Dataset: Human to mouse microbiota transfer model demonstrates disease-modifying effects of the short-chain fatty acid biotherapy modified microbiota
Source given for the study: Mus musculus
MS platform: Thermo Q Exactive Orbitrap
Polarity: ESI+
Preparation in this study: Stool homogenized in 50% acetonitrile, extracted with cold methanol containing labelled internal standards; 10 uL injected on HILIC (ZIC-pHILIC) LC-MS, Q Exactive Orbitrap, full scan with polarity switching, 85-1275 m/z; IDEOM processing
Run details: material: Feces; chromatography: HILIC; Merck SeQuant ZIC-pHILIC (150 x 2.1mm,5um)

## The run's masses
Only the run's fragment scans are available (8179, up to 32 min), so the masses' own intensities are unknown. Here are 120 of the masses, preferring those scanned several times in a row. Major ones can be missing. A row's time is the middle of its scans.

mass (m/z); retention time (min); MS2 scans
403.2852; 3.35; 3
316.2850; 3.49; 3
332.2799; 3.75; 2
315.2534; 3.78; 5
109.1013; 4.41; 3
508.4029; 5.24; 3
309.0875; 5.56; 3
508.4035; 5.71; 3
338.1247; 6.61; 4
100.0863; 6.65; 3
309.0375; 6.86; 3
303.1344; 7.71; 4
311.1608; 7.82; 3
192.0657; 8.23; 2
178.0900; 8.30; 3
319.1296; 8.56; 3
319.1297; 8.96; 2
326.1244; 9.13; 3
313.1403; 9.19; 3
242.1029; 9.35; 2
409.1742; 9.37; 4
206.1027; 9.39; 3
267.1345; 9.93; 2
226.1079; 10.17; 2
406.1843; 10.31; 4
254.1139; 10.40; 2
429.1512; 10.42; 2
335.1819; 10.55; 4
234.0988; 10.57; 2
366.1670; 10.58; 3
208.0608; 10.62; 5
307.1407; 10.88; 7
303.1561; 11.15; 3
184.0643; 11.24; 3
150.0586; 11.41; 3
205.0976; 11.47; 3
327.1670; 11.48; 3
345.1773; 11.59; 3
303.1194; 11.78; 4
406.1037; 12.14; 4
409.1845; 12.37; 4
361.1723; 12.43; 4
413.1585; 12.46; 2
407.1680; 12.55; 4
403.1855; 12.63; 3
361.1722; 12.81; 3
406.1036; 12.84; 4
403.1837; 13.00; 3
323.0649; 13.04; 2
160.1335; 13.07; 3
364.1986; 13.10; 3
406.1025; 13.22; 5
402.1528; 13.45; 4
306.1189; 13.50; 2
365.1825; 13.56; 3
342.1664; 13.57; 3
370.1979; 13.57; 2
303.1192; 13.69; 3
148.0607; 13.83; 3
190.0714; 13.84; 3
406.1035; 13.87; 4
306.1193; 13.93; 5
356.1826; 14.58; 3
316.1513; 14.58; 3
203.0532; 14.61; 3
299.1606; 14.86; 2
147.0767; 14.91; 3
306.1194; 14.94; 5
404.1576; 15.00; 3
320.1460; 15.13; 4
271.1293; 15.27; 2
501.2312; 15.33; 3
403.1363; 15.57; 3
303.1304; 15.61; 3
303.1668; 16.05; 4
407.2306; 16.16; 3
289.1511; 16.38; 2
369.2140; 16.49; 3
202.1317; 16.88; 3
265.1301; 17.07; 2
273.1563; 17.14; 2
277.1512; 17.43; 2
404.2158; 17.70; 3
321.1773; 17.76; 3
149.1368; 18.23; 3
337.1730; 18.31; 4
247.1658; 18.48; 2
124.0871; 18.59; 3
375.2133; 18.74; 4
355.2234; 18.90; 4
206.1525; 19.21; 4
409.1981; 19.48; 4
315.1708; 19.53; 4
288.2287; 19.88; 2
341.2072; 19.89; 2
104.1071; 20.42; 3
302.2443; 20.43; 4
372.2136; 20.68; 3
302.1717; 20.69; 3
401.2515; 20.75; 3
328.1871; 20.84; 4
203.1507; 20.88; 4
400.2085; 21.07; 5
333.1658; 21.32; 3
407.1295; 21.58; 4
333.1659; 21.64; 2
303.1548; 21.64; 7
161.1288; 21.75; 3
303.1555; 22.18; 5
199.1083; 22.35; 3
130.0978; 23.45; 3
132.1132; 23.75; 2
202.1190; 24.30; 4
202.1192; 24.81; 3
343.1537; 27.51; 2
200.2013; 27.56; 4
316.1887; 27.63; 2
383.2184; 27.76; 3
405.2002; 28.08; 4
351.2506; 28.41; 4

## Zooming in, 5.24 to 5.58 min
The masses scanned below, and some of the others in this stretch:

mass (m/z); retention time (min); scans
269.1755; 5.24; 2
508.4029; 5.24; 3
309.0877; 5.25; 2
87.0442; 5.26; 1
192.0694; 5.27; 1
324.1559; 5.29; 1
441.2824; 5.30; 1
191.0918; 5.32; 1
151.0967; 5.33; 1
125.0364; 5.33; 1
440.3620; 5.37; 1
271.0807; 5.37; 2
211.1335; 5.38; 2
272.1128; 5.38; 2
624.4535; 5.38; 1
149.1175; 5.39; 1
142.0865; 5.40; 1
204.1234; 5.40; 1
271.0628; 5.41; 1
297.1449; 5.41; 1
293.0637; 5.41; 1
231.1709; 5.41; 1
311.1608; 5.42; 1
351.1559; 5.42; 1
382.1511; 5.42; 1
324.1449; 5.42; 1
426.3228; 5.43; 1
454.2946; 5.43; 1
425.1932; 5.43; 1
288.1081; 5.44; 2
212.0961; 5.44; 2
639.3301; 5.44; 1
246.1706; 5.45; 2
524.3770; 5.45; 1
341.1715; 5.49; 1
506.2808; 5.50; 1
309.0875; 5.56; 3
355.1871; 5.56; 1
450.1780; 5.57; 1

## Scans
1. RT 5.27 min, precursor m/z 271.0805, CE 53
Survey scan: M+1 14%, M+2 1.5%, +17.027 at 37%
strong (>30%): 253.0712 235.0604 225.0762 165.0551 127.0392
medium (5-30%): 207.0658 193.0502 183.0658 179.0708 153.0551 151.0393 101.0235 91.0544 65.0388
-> Ion C12H15O7+, likely [M+H]+ of C12H14O7; structure open.
Assigned peaks: 65.0388 C5H5+; 91.0544 C7H7+; 101.0235 C4H5O3+; 127.0392 C6H7O3+; 151.0393 C8H7O3+; 153.0551 C8H9O3+; 165.0551 C9H9O3+; 179.0708 C10H11O3+; 183.0658 C9H11O4+; 193.0502 C10H9O4+; 207.0658 C11H11O4+; 225.0762 C11H13O5+; 235.0604 C12H11O5+; 253.0712 C12H13O6+

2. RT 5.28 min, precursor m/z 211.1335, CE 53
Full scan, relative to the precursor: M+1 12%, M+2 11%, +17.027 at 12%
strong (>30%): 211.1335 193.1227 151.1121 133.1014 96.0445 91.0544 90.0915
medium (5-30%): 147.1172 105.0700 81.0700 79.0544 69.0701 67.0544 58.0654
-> Tentatively Jasmonic acid, CCC=CCC1C(=O)CCC1CC(=O)O (C12H18O3, [M+H]+).
Assigned peaks: 67.0544 C5H7+; 69.0701 C5H9+; 79.0544 C6H7+; 81.0700 C6H9+; 91.0544 C7H7+; 105.0700 C8H9+; 133.1014 C10H13+; 147.1172 C11H15+; 151.1121 C10H15O+; 193.1227 C12H17O2+; 211.1335 C12H19O3+ (precursor)
Structure candidates for C12H18O3 [M+H]+, most likely first: Jasmonic acid, CCC=CCC1C(=O)CCC1CC(=O)O 61%; other 39%

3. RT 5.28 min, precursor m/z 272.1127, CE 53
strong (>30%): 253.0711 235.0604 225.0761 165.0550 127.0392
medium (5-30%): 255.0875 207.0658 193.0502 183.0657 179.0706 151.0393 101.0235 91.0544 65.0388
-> Ranked ion formulas (unconfirmed): C12H18NO6+ 0.73. Assuming C12H18NO6+: fragment formulas: 255.0875 C12H15O6+, 225.0761 C11H13O5+, 207.0658 C11H11O4+, 193.0502 C10H9O4+, 183.0657 C9H11O4+, 179.0706 C10H11O3+, 165.0550 C9H9O3+, 151.0393 C8H7O3+, 127.0392 C6H7O3+, 101.0235 C4H5O3+, 91.0544 C7H7+, 65.0388 C5H5+. The spectrum may be mixed.

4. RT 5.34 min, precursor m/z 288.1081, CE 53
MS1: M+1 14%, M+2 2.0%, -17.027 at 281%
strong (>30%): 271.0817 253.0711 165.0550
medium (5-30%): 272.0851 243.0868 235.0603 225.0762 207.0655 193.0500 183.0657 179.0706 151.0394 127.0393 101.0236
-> Ion C12H18NO7+, likely [M+NH4]+ of C12H14O7; structure open.
Assigned peaks: 101.0236 C4H5O3+; 127.0393 C6H7O3+; 151.0394 C8H7O3+; 165.0550 C9H9O3+; 179.0706 C10H11O3+; 183.0657 C9H11O4+; 193.0500 C10H9O4+; 207.0655 C11H11O4+; 225.0762 C11H13O5+; 235.0603 C12H11O5+; 243.0868 C11H15O6+; 253.0711 C12H13O6+; 271.0817 C12H15O7+

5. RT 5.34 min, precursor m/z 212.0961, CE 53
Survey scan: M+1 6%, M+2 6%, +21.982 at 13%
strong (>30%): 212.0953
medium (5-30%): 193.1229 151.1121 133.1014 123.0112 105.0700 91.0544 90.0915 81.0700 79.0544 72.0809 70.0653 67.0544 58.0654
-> Small ions: 151.1121 C10H15O+, 133.1014 C10H13+, 105.0700 C8H9+, 91.0544 C7H7+, 90.0915 C4H12NO+, 81.0700 C6H9+, 79.0544 C6H7+, 72.0809 C4H10N+, 70.0653 C4H8N+, 67.0544 C5H7+, 58.0654 C3H8N+. Often a marker: 91.0544 (benzyl or tropylium), 70.0653 (proline immonium); isomers are possible.

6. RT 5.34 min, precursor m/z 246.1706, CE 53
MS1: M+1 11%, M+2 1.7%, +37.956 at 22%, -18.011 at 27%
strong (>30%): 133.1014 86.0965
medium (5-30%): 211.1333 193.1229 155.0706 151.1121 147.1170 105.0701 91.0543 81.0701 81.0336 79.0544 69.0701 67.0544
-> Ion formula probably C12H24NO4+.
Assigned peaks: 67.0544 C5H7+; 69.0701 C5H9+; 79.0544 C6H7+; 81.0336 C5H5O+; 81.0701 C6H9+; 91.0543 C7H7+; 105.0701 C8H9+; 133.1014 C10H13+; 147.1170 C11H15+; 151.1121 C10H15O+; 193.1229 C12H17O2+; 211.1333 C12H19O3+

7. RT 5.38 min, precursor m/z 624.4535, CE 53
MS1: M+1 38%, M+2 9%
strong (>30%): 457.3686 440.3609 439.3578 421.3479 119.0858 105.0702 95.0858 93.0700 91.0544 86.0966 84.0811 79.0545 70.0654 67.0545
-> Ranked ion formulas (unconfirmed): C41H58N3O2+ 0.12. Small ions: 119.0858 C9H11+, 105.0702 C8H9+, 95.0858 C7H11+, 93.0700 C7H9+, 91.0544 C7H7+, 86.0966 C5H12N+, 84.0811 C5H10N+, 79.0545 C6H7+, 70.0654 C4H8N+, 67.0545 C5H7+. Often a marker: 91.0544 (benzyl or tropylium), 86.0966 (leucine or isoleucine immonium), 84.0811 (lysine or pipecolate immonium); isomers are possible.

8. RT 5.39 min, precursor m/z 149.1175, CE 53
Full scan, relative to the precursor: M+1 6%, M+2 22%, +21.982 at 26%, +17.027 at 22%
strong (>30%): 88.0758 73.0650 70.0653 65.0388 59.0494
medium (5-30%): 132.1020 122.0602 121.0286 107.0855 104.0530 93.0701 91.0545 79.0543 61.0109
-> Small ions: 88.0758 C4H10NO+, 73.0650 C4H9O+, 70.0653 C4H8N+, 59.0494 C3H7O+. Often a marker: 70.0653 (proline immonium); isomers are possible.

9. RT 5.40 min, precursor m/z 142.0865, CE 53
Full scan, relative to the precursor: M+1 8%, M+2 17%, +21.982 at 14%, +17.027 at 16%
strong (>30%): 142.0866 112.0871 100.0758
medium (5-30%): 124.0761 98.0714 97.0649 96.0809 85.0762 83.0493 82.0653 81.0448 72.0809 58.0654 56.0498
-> Ion formula C7H12NO2+; adduct and structure open.
Assigned peaks: 56.0498 C3H6N+; 58.0654 C3H8N+; 72.0809 C4H10N+; 82.0653 C5H8N+; 83.0493 C5H7O+; 96.0809 C6H10N+; 97.0649 C6H9O+; 100.0758 C5H10NO+; 124.0761 C7H10NO+; 142.0866 C7H12NO2+ (precursor)

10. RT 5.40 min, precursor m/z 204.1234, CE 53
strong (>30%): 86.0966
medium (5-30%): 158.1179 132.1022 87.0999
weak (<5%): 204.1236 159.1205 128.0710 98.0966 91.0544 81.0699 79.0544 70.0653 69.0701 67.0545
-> Ion formula C9H18NO4+; adduct and structure open. Likely class: Carboxylic acids and derivatives.
Assigned peaks: 69.0701 C5H9+; 86.0966 C5H12N+; 132.1022 C6H14NO2+; 158.1179 C8H16NO2+; 204.1236 C9H18NO4+ (precursor)

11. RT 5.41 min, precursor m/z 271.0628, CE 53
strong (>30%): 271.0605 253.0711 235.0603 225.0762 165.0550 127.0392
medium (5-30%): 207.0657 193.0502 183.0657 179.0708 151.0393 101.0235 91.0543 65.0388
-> Small ions: 127.0392 C6H7O3+, 101.0235 C4H5O3+, 91.0543 C7H7+, 65.0388 C5H5+. Often a marker: 91.0543 (benzyl or tropylium); isomers are possible. The spectrum may be mixed.

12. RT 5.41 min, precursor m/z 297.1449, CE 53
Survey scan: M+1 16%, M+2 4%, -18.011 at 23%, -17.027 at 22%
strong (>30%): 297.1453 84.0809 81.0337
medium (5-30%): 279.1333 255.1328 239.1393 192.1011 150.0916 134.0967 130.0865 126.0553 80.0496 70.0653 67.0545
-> Ion formula C14H21N2O5+; adduct and structure open.
Assigned peaks: 67.0545 C5H7+; 70.0653 C4H8N+; 80.0496 C5H6N+; 81.0337 C5H5O+; 84.0809 C5H10N+; 126.0553 C6H8NO2+; 130.0865 C6H12NO2+; 134.0967 C9H12N+; 150.0916 C9H12NO+; 239.1393 C12H19N2O3+; 297.1453 C14H21N2O5+ (precursor)

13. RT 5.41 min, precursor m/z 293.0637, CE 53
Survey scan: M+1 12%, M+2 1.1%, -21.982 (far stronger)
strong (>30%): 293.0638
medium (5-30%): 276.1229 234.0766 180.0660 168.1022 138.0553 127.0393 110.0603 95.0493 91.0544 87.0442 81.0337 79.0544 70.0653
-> Small ions: 138.0553 C7H8NO2+, 127.0393 C6H7O3+, 110.0603 C6H8NO+, 95.0493 C6H7O+, 91.0544 C7H7+, 87.0442 C4H7O2+, 81.0337 C5H5O+, 79.0544 C6H7+, 70.0653 C4H8N+. Often a marker: 91.0544 (benzyl or tropylium), 70.0653 (proline immonium); isomers are possible.

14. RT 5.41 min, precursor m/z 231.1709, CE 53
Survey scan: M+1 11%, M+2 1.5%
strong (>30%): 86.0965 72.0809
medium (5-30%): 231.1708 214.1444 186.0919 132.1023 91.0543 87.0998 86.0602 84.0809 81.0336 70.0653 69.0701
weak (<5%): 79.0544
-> Ion formula C11H23N2O3+; adduct and structure open. Likely class: Carboxylic acids and derivatives.
Assigned peaks: 69.0701 C5H9+; 70.0653 C4H8N+; 72.0809 C4H10N+; 79.0544 C6H7+; 81.0336 C5H5O+; 84.0809 C5H10N+; 86.0602 C4H8NO+; 86.0965 C5H12N+; 91.0543 C7H7+; 132.1023 C6H14NO2+; 214.1444 C11H20NO3+; 231.1708 C11H23N2O3+ (precursor)

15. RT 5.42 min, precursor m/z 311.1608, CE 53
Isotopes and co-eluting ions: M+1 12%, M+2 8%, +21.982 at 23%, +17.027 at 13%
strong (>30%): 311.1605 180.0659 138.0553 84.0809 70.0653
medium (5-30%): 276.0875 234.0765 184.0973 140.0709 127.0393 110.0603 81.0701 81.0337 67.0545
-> Ion formula probably C15H23N2O5+.
Assigned peaks: 67.0545 C5H7+; 70.0653 C4H8N+; 81.0337 C5H5O+; 81.0701 C6H9+; 84.0809 C5H10N+; 110.0603 C6H8NO+; 127.0393 C6H7O3+; 138.0553 C7H8NO2+; 140.0709 C7H10NO2+; 180.0659 C9H10NO3+; 184.0973 C9H14NO3+; 234.0765 C12H12NO4+; 311.1605 C15H23N2O5+ (precursor)

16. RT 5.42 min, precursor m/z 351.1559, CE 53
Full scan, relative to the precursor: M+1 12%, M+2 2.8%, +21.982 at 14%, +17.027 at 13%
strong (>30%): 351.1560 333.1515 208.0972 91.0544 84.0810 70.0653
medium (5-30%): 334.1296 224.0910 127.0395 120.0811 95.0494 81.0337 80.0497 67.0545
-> Ion formula probably C17H23N2O6+.
Assigned peaks: 67.0545 C5H7+; 70.0653 C4H8N+; 80.0497 C5H6N+; 81.0337 C5H5O+; 84.0810 C5H10N+; 91.0544 C7H7+; 95.0494 C6H7O+; 120.0811 C8H10N+; 127.0395 C6H7O3+; 208.0972 C11H14NO3+; 334.1296 C17H20NO6+; 351.1560 C17H23N2O6+ (precursor)
Structure candidates for C17H22N2O6 [M+H]+, most likely first: CCOC(=O)N1CCC(N2CC34C=CC(O3)C(C(=O)O)C4C2=O)CC1 43%; other 57%

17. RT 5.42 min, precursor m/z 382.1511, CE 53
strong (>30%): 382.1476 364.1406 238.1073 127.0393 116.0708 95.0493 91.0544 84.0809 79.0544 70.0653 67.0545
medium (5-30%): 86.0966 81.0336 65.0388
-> Ranked ion formulas (unconfirmed): C18H24NO8+ 0.82. Assuming C18H24NO8+: fragments: 364.1406 C18H22NO7+, 238.1073 C12H16NO4+, 127.0393 C6H7O3+, 116.0708 C5H10NO2+, 95.0493 C6H7O+, 91.0544 C7H7+, 86.0966 C5H12N+, 84.0809 C5H10N+, 81.0336 C5H5O+, 79.0544 C6H7+, 70.0653 C4H8N+, 67.0545 C5H7+, 65.0388 C5H5+. Precursor loses H2O to 364.1406. The spectrum may be mixed.

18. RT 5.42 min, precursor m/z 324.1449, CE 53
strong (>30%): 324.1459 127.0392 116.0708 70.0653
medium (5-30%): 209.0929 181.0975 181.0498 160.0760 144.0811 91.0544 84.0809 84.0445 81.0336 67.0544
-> Ion formula probably C16H22NO6+. This ion alone may not settle the call. The spectrum may be mixed.
Assigned peaks: 67.0544 C5H7+; 70.0653 C4H8N+; 81.0336 C5H5O+; 84.0445 C4H6NO+; 84.0809 C5H10N+; 91.0544 C7H7+; 116.0708 C5H10NO2+; 127.0392 C6H7O3+; 144.0811 C10H10N+; 160.0760 C10H10NO+; 181.0498 C9H9O4+; 324.1459 C16H22NO6+ (precursor)

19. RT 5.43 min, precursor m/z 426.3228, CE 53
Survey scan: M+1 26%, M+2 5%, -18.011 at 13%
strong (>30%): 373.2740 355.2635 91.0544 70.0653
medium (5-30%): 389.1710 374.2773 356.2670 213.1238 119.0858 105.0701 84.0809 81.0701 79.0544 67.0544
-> Ion formula probably C24H44NO5+.
Assigned peaks: 67.0544 C5H7+; 79.0544 C6H7+; 81.0701 C6H9+; 91.0544 C7H7+; 105.0701 C8H9+; 119.0858 C9H11+; 355.2635 C24H35O2+; 373.2740 C24H37O3+

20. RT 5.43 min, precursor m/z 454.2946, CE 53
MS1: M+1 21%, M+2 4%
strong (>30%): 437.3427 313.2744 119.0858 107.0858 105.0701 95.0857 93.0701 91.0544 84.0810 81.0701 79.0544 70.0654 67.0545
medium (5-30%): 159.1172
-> lysophosphatidylethanolamine; LPE 16:0; C21H44NO7P; [M+H]+.
Assigned peaks: 67.0545 C5H7+; 70.0654 C4H8N+; 79.0544 C6H7+; 81.0701 C6H9+; 84.0810 C5H10N+; 91.0544 C7H7+; 93.0701 C7H9+; 95.0857 C7H11+; 105.0701 C8H9+; 107.0858 C8H11+; 119.0858 C9H11+; 159.1172 C12H15+; 313.2744 C19H37O3+

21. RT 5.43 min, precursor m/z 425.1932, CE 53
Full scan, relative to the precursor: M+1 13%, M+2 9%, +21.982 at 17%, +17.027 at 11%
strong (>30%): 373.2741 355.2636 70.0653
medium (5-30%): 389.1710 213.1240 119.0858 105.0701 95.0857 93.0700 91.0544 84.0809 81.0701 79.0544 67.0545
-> Precursor loses 2 H2O to 389.1710. Small ions: 119.0858 C9H11+, 105.0701 C8H9+, 95.0857 C7H11+, 93.0700 C7H9+, 91.0544 C7H7+, 84.0809 C5H10N+, 81.0701 C6H9+, 79.0544 C6H7+, 70.0653 C4H8N+, 67.0545 C5H7+. Often a marker: 91.0544 (benzyl or tropylium), 70.0653 (proline immonium); isomers are possible.

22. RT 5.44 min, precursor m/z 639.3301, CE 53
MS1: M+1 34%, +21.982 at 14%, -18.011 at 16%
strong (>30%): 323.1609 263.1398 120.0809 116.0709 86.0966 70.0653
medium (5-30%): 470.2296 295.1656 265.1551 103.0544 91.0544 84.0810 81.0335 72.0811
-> Small ions: 120.0809 C8H10N+, 116.0709 C5H10NO2+, 103.0544 C8H7+, 91.0544 C7H7+, 86.0966 C5H12N+, 84.0810 C5H10N+, 81.0335 C5H5O+, 72.0811 C4H10N+, 70.0653 C4H8N+. Often a marker: 120.0809 (phenylalanine immonium), 91.0544 (benzyl or tropylium), 86.0966 (leucine or isoleucine immonium); isomers are possible.

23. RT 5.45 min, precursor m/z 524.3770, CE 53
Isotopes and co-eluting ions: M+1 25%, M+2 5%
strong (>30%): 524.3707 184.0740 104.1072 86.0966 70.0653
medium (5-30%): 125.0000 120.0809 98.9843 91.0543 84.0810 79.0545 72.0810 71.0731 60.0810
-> Small ions: 120.0809 C8H10N+, 104.1072 C5H14NO+, 91.0543 C7H7+, 86.0966 C5H12N+, 84.0810 C5H10N+, 79.0545 C6H7+, 72.0810 C4H10N+, 70.0653 C4H8N+, 60.0810 C3H10N+. Often a marker: 104.1072 (choline), 91.0543 (benzyl or tropylium), 84.0810 (lysine or pipecolate immonium); isomers are possible.

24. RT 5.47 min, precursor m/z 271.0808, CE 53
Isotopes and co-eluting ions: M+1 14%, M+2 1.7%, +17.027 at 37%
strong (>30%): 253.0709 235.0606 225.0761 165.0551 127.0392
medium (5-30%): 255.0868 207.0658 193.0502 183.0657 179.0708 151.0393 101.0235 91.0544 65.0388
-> Ion C12H15O7+, likely [M+H]+ of C12H14O7; structure open.
Assigned peaks: 65.0388 C5H5+; 91.0544 C7H7+; 101.0235 C4H5O3+; 127.0392 C6H7O3+; 151.0393 C8H7O3+; 165.0551 C9H9O3+; 179.0708 C10H11O3+; 183.0657 C9H11O4+; 193.0502 C10H9O4+; 207.0658 C11H11O4+; 225.0761 C11H13O5+; 235.0606 C12H11O5+; 253.0709 C12H13O6+

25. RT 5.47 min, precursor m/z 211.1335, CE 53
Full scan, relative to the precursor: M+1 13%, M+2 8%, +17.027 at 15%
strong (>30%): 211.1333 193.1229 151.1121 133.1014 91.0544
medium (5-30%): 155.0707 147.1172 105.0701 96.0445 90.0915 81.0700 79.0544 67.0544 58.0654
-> Ion C12H19O3+, likely [M+H]+ of C12H18O3; structure open.
Assigned peaks: 67.0544 C5H7+; 79.0544 C6H7+; 81.0700 C6H9+; 91.0544 C7H7+; 105.0701 C8H9+; 133.1014 C10H13+; 147.1172 C11H15+; 151.1121 C10H15O+; 155.0707 C8H11O3+; 193.1229 C12H17O2+; 211.1333 C12H19O3+ (precursor)
Structure candidates for C12H18O3 [M+H]+, most likely first: Jasmonic acid, CCC=CCC1C(=O)CCC1CC(=O)O 48%; 2-[4-oxo-2-[(E)-pent-1-enyl]cyclopentyl]acetic acid, CCCC=CC1CC(=O)CC1CC(=O)O 8%; other 44%

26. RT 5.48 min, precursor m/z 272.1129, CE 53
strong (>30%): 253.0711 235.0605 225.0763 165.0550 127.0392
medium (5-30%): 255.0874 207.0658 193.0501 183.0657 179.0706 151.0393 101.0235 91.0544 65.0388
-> Ranked ion formulas (unconfirmed): C12H18NO6+ 0.88. Assuming C12H18NO6+: fragments: 255.0874 C12H15O6+, 225.0763 C11H13O5+, 207.0658 C11H11O4+, 193.0501 C10H9O4+, 183.0657 C9H11O4+, 179.0706 C10H11O3+, 165.0550 C9H9O3+, 151.0393 C8H7O3+, 127.0392 C6H7O3+, 101.0235 C4H5O3+, 91.0544 C7H7+, 65.0388 C5H5+. The spectrum may be mixed.

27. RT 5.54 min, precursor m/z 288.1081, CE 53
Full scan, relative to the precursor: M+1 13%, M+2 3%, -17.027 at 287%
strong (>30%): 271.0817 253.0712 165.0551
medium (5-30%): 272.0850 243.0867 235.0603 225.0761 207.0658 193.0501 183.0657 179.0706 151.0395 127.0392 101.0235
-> Ion formula C12H18NO7+; adduct and structure open.
Assigned peaks: 101.0235 C4H5O3+; 127.0392 C6H7O3+; 151.0395 C8H7O3+; 165.0551 C9H9O3+; 179.0706 C10H11O3+; 183.0657 C9H11O4+; 193.0501 C10H9O4+; 207.0658 C11H11O4+; 225.0761 C11H13O5+; 235.0603 C12H11O5+; 243.0867 C11H15O6+; 253.0712 C12H13O6+; 271.0817 C12H15O7+

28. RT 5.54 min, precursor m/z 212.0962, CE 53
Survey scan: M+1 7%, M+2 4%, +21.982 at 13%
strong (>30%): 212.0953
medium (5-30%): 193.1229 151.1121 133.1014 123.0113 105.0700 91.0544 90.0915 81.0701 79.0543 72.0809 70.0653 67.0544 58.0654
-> Small ions: 151.1121 C10H15O+, 133.1014 C10H13+, 105.0700 C8H9+, 91.0544 C7H7+, 90.0915 C4H12NO+, 81.0701 C6H9+, 79.0543 C6H7+, 72.0809 C4H10N+, 70.0653 C4H8N+, 67.0544 C5H7+, 58.0654 C3H8N+. Often a marker: 91.0544 (benzyl or tropylium), 70.0653 (proline immonium); isomers are possible.

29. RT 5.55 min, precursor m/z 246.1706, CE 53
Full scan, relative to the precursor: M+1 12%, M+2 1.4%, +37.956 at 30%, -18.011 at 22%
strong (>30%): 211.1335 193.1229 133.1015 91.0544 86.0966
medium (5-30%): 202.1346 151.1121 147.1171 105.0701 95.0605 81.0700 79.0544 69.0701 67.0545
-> Ion formula C12H24NO4+; adduct and structure open.
Assigned peaks: 67.0545 C5H7+; 69.0701 C5H9+; 79.0544 C6H7+; 81.0700 C6H9+; 91.0544 C7H7+; 105.0701 C8H9+; 133.1015 C10H13+; 147.1171 C11H15+; 151.1121 C10H15O+; 193.1229 C12H17O2+; 211.1335 C12H19O3+

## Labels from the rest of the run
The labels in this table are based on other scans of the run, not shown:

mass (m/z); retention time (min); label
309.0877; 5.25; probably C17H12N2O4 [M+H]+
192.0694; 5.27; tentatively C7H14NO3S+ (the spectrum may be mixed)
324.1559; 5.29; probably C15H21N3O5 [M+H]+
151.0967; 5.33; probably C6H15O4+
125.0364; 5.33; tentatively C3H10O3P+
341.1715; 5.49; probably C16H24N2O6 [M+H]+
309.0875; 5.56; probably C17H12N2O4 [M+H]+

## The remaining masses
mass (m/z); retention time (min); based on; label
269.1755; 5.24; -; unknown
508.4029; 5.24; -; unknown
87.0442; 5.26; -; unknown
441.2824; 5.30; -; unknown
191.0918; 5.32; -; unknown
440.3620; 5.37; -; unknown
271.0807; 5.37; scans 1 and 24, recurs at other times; probably C12H14O7 [M+H]+ (perhaps background, or a peak's tail)
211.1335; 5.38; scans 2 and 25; tentatively Jasmonic acid, C12H18O3 [M+H]+
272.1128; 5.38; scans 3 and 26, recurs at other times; unknown (perhaps background, or a peak's tail)
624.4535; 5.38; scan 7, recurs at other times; unknown (perhaps background, or a peak's tail)
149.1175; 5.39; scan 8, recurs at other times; unknown (perhaps background, or a peak's tail)
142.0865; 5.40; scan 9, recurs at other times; C7H12NO2+ (perhaps background, or a peak's tail)
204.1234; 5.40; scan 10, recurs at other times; C9H18NO4+ (perhaps background, or a peak's tail)
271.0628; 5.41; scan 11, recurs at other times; unknown (perhaps background, or a peak's tail)
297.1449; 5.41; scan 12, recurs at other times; C14H21N2O5+ (perhaps background, or a peak's tail)
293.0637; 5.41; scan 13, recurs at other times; unknown (perhaps background, or a peak's tail)
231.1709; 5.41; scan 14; C11H23N2O3+
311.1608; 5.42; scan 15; tentatively C15H23N2O5+
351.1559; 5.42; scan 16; tentatively C17H23N2O6+
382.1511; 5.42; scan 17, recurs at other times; unknown (perhaps background, or a peak's tail)
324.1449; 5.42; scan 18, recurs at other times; tentatively C16H22NO6+ (the spectrum may be mixed) (perhaps background, or a peak's tail)
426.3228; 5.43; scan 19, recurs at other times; tentatively C24H44NO5+ (perhaps background, or a peak's tail)
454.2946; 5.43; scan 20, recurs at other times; LPE 16:0, C21H44NO7P [M+H]+ (perhaps background, or a peak's tail)
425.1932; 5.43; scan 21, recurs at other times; unknown (perhaps background, or a peak's tail)
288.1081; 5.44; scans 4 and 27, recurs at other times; probably C12H14O7 [M+NH4]+ (perhaps background, or a peak's tail)
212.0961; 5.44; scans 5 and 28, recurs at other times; unknown (perhaps background, or a peak's tail)
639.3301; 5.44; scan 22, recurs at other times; unknown (perhaps background, or a peak's tail)
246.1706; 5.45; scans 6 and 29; tentatively C12H24NO4+
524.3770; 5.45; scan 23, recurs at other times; unknown (perhaps background, or a peak's tail)
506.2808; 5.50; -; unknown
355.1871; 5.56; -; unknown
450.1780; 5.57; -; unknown